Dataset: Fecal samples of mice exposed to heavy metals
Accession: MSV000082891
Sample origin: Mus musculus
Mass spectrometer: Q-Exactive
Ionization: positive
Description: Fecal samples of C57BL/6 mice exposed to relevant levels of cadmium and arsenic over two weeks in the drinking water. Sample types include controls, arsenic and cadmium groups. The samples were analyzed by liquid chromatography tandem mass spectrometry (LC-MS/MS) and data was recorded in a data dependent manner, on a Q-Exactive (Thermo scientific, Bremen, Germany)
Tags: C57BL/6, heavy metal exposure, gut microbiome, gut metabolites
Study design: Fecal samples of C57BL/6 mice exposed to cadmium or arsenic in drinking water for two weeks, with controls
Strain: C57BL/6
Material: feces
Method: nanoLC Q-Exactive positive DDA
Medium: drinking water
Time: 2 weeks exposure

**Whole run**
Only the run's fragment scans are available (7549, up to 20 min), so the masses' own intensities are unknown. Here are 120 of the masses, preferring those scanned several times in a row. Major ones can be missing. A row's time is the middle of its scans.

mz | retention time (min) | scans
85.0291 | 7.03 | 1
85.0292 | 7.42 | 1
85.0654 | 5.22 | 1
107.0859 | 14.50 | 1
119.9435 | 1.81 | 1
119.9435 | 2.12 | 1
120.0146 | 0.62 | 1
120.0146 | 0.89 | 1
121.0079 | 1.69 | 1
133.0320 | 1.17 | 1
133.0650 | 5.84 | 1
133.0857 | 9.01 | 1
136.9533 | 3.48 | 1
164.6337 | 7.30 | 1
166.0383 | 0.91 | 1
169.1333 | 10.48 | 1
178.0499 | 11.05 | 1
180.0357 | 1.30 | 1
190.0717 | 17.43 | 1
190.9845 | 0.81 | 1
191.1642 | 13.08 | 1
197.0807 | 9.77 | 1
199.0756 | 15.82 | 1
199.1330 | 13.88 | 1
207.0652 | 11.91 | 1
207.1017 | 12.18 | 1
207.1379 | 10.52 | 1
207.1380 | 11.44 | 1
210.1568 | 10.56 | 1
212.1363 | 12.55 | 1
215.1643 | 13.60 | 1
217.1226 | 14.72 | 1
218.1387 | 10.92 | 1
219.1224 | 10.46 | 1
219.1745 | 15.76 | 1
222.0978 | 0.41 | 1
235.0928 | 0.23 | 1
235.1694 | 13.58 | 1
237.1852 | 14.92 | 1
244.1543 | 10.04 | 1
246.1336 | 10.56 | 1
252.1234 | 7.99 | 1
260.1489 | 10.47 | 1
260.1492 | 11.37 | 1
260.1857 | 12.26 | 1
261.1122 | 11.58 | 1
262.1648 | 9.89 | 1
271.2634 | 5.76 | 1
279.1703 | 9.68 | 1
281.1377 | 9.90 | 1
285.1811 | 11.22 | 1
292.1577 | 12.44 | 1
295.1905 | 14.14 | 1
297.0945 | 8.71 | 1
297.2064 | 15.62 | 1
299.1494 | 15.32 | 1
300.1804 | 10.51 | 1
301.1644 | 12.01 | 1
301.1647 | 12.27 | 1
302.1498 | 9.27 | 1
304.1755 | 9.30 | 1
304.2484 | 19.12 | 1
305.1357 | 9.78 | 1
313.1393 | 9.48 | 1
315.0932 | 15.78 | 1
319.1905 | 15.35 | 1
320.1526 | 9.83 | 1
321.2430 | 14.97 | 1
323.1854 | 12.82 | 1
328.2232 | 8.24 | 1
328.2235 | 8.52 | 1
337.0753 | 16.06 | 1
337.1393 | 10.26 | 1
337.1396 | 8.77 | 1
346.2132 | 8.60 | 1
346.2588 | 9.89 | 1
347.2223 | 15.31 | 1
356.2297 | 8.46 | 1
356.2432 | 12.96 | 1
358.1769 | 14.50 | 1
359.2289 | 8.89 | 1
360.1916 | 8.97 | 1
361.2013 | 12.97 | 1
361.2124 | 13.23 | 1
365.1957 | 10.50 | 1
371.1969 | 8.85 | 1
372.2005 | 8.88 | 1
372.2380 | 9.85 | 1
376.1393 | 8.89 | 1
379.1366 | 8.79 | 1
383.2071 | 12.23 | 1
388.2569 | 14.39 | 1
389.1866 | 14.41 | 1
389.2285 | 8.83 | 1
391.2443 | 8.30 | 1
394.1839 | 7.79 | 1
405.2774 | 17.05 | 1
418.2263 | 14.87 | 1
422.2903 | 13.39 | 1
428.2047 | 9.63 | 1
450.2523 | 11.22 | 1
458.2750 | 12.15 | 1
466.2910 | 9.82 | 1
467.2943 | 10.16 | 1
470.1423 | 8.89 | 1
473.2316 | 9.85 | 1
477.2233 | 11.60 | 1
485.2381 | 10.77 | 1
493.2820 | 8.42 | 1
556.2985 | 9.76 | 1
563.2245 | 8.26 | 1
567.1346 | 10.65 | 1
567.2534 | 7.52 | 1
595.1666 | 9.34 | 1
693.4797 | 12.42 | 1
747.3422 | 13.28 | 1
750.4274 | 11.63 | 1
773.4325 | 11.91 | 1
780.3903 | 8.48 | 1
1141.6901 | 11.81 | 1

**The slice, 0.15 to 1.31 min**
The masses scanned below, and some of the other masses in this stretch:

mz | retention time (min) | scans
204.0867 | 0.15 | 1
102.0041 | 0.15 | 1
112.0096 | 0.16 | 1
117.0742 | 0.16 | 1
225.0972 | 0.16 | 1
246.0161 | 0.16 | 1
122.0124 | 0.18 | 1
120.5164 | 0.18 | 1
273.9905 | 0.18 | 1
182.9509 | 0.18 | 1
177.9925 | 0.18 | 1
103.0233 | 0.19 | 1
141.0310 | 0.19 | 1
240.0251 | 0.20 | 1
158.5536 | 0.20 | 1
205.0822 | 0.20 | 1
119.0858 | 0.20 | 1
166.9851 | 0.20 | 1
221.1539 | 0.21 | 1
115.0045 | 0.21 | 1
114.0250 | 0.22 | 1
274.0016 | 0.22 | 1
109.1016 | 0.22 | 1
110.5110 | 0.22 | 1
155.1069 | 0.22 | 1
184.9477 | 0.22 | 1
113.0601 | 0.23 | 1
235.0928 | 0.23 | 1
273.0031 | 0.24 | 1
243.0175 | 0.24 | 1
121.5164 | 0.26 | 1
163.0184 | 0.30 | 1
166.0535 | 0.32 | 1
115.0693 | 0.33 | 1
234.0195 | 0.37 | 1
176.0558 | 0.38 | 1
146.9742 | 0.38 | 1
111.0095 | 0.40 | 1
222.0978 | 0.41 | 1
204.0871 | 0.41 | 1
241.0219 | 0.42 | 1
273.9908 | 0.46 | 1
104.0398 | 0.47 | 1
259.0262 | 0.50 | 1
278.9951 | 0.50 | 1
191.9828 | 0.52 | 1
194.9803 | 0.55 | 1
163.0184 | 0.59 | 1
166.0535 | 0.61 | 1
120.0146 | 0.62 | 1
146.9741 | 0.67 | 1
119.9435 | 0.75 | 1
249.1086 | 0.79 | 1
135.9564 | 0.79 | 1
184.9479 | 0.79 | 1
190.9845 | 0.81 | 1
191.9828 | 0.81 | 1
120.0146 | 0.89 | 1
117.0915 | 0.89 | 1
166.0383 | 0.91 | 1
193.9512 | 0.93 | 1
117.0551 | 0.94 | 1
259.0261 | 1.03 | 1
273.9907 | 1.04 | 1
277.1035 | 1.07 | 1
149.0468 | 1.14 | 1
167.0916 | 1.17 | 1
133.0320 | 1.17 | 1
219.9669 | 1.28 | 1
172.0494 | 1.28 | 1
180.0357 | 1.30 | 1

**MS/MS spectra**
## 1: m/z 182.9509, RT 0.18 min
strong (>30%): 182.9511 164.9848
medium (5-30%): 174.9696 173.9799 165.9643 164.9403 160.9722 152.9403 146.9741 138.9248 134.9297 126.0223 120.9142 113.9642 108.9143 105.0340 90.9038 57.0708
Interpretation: Likely inorganic or metal-containing ion. Estimated probability 0.80.

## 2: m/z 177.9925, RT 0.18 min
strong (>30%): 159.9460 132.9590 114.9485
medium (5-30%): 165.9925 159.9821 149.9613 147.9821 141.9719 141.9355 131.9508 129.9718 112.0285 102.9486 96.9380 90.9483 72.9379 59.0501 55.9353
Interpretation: Likely inorganic or metal-containing ion. Estimated probability 0.80.

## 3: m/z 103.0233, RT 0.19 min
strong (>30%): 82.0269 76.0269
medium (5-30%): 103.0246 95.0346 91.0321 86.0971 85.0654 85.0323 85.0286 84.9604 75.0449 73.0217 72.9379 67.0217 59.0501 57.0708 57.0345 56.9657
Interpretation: Low-mass fragments fit 57.0345 C3H5O+.

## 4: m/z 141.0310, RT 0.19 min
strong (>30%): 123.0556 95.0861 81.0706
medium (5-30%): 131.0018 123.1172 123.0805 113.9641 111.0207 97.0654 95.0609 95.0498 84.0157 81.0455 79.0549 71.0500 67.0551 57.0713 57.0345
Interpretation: Precursor loses CH2O to 111.0207. Low-mass fragments fit 81.0455 C4H5N2+, 57.0345 C3H5O+.

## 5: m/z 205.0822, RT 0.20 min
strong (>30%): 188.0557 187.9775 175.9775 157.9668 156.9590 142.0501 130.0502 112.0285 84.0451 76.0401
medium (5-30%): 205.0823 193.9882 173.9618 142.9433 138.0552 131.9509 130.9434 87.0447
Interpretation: C7H13N2O5+; most likely C7H12N2O5 as [M+H]+. No structure assigned. Much of the strong signal is not assigned to this ion.

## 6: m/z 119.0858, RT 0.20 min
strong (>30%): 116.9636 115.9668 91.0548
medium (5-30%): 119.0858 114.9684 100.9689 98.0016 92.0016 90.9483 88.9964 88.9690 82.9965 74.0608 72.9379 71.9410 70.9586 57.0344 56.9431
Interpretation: The ion is C9H11+. May be an in-source fragment. Much of the strong signal is not assigned to this ion.

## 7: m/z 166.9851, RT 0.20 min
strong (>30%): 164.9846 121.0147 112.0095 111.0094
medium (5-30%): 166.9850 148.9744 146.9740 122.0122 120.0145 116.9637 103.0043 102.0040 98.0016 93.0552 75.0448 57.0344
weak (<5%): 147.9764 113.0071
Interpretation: No confident match or formula.

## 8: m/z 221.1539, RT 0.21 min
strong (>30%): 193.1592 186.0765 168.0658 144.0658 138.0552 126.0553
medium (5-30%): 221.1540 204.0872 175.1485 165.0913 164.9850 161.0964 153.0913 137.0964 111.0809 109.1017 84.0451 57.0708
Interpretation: The ion is C14H21O2+. This scan alone may not settle the call. Much of the strong signal is not assigned to this ion.

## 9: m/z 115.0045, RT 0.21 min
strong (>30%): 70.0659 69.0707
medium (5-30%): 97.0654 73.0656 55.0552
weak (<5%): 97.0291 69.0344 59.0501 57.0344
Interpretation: Unknown.

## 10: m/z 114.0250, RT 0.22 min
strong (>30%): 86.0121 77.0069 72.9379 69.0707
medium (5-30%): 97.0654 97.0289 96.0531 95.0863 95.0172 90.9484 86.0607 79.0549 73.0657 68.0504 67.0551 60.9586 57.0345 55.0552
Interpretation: Low-mass fragments fit 79.0549 C6H7+, 68.0504 C4H6N+, 67.0551 C5H7+.

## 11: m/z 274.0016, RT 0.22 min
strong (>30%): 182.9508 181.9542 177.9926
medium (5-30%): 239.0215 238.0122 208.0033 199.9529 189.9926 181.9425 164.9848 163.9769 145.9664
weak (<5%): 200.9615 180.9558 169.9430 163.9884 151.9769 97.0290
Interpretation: Likely inorganic or metal-containing ion. Estimated probability 0.80.

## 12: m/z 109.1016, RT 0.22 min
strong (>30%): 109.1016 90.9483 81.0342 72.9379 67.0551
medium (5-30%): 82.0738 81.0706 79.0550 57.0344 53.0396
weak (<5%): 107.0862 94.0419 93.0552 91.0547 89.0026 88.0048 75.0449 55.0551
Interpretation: The ion is C8H13+. May be an in-source fragment. Much of the strong signal is not assigned to this ion.

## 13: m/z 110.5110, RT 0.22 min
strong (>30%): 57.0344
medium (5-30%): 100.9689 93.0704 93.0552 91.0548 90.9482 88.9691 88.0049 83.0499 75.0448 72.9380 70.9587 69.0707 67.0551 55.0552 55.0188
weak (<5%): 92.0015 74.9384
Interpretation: No confident match or formula.

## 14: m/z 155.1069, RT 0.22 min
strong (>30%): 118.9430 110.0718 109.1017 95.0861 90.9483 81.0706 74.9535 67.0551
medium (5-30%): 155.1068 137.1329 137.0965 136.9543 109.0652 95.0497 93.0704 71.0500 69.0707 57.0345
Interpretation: C9H15O2+; most likely C9H14O2 as [M+H]+. No structure assigned. Estimated probability 0.85.
Fragment ions:
57.0345 C3H5O+
67.0551 C5H7+
69.0707 C5H9+
71.0500 C4H7O+
81.0706 C6H9+
93.0704 C7H9+
95.0497 C6H7O+
95.0861 C7H11+
109.0652 C7H9O+
109.1017 C8H13+
137.0965 C9H13O+
155.1068 C9H15O2+ (precursor)

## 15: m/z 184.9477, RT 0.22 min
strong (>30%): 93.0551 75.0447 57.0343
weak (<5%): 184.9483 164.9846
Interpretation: Unknown.

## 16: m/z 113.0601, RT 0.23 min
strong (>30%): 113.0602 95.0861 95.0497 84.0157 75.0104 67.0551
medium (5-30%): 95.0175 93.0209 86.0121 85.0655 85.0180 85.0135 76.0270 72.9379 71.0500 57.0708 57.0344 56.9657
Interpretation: C6H9O2+; most likely C6H8O2 as [M+H]+. No structure assigned. Much of the strong signal is not assigned to this ion.

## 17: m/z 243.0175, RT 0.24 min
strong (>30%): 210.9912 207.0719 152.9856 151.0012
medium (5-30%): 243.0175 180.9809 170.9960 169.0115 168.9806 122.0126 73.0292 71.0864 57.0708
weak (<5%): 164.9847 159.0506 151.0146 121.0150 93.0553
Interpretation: Precursor loses CH4O to 210.9912. Low-mass fragments fit 73.0292 C3H5O2+, 57.0708 C4H9+.

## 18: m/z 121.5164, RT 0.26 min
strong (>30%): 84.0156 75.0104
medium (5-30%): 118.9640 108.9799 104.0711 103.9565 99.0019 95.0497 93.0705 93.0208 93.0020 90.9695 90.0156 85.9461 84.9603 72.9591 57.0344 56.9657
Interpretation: No annotation.

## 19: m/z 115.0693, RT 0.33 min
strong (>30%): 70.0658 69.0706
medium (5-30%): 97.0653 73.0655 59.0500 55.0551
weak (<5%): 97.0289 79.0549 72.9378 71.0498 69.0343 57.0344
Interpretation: No annotation.

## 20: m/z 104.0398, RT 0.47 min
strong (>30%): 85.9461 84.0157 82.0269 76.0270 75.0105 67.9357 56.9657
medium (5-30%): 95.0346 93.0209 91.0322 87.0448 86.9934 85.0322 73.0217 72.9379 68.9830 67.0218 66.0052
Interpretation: Not annotated.

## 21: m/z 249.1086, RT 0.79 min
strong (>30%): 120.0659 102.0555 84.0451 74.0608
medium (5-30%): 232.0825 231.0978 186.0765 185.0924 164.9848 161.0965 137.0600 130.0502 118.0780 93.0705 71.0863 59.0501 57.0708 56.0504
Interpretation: C9H17N2O6+; most likely C9H16N2O6 as [M+H]+. No structure assigned. Estimated probability 1.00.
Ranked candidates for C9H16N2O6 [M+H]+:
gamma-glutamylthreonine, CC(O)C(NC(=O)CCC(N)C(=O)O)C(=O)O, p=43%
not listed, p=57%
Fragment ions:
56.0504 C3H6N+
57.0708 C4H9+
59.0501 C3H7O+
71.0863 C5H11+
74.0608 C3H8NO+
84.0451 C4H6NO+
93.0705 C7H9+
102.0555 C4H8NO2+
120.0659 C4H10NO3+
130.0502 C5H8NO3+
137.0600 C8H9O2+
185.0924 C8H13N2O3+
186.0765 C8H12NO4+
231.0978 C9H15N2O5+
232.0825 C9H14NO6+

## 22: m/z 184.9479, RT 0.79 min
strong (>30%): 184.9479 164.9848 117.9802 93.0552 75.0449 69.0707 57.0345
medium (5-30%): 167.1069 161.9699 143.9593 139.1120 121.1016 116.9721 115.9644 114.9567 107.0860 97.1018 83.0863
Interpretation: Not annotated.

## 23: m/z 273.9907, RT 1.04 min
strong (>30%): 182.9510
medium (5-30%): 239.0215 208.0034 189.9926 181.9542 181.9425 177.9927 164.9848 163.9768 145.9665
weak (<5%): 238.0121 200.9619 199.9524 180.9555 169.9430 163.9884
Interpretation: Likely inorganic or metal-containing ion. Estimated probability 0.80.

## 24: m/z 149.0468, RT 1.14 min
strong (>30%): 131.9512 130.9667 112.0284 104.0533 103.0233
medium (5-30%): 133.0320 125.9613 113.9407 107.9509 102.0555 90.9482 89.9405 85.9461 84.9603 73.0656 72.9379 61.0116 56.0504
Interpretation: Low-mass fragments fit 73.0656 C4H9O+, 56.0504 C3H6N+.

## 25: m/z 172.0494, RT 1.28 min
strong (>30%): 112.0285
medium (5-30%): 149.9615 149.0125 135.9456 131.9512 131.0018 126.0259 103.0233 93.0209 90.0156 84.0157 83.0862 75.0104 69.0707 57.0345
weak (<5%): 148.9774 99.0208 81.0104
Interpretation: Precursor loses C2H4O2 to 112.0285.

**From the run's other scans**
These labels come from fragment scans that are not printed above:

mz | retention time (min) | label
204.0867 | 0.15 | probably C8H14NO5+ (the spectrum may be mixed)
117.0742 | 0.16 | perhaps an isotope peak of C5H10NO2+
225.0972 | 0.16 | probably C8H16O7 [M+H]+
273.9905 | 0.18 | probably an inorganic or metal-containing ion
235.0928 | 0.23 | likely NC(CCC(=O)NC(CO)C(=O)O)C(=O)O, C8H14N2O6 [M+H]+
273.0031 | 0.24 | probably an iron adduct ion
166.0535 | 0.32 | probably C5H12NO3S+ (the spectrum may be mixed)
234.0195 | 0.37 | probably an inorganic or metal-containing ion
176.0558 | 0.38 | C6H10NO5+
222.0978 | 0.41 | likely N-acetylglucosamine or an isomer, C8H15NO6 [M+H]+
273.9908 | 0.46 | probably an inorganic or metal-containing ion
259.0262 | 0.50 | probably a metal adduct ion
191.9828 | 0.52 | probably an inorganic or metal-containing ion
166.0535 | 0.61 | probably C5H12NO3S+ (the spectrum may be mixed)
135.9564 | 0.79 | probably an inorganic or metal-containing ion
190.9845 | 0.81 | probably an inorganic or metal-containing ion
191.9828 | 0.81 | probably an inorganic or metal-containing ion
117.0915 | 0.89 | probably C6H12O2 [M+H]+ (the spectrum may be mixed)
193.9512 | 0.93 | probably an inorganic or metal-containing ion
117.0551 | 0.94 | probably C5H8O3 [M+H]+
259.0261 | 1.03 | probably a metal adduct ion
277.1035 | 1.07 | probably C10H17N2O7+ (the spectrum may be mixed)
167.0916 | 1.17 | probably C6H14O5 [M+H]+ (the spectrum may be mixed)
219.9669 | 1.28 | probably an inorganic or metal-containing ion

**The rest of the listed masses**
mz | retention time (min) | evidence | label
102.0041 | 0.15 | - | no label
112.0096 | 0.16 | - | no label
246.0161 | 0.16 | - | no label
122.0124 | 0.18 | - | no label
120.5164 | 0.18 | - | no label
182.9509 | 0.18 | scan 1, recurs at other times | probably an inorganic or metal-containing ion (perhaps background, or a peak's tail)
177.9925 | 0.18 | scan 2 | probably an inorganic or metal-containing ion
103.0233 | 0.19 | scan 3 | no label
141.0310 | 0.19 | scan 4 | no label
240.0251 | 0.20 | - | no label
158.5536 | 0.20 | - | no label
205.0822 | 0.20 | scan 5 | probably C7H12N2O5 [M+H]+ (the spectrum may be mixed)
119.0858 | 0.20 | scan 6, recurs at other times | probably C9H11+ (the spectrum may be mixed) (perhaps background, or a peak's tail)
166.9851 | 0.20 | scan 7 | no label
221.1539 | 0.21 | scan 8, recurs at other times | probably C14H21O2+ (the spectrum may be mixed) (perhaps background, or a peak's tail)
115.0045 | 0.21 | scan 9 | no label
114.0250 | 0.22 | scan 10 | no label
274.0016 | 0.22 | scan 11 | probably an inorganic or metal-containing ion
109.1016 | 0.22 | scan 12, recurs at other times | probably C8H13+ (the spectrum may be mixed) (perhaps background, or a peak's tail)
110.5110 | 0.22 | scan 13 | no label
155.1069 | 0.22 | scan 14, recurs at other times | probably C9H14O2 [M+H]+ (perhaps background, or a peak's tail)
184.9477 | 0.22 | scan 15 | no label
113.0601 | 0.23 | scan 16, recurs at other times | probably C6H8O2 [M+H]+ (the spectrum may be mixed) (perhaps background, or a peak's tail)
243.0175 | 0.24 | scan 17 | no label
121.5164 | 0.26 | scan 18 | no label
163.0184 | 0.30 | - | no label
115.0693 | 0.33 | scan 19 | no label
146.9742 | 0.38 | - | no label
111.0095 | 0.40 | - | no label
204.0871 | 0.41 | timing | probably [M+H-H2O]+ of the molecule that gives 222.0978 (likely N-acetylglucosamine or an isomer)
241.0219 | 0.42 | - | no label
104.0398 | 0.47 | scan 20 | no label
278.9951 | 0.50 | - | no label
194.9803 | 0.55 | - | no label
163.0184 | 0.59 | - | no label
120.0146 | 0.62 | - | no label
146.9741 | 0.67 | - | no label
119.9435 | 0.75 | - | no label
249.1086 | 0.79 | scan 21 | probably C9H16N2O6 [M+H]+
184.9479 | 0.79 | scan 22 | no label
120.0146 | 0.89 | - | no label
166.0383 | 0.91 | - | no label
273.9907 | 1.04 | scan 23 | probably an inorganic or metal-containing ion
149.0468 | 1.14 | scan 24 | no label
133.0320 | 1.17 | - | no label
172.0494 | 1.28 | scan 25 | no label
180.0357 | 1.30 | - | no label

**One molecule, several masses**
- At 0.41 min, 2 masses probably come from one molecule, likely N-acetylglucosamine or an isomer (C8H15NO6): 222.0978 [M+H]+ and 204.0871 [M+H-H2O]+.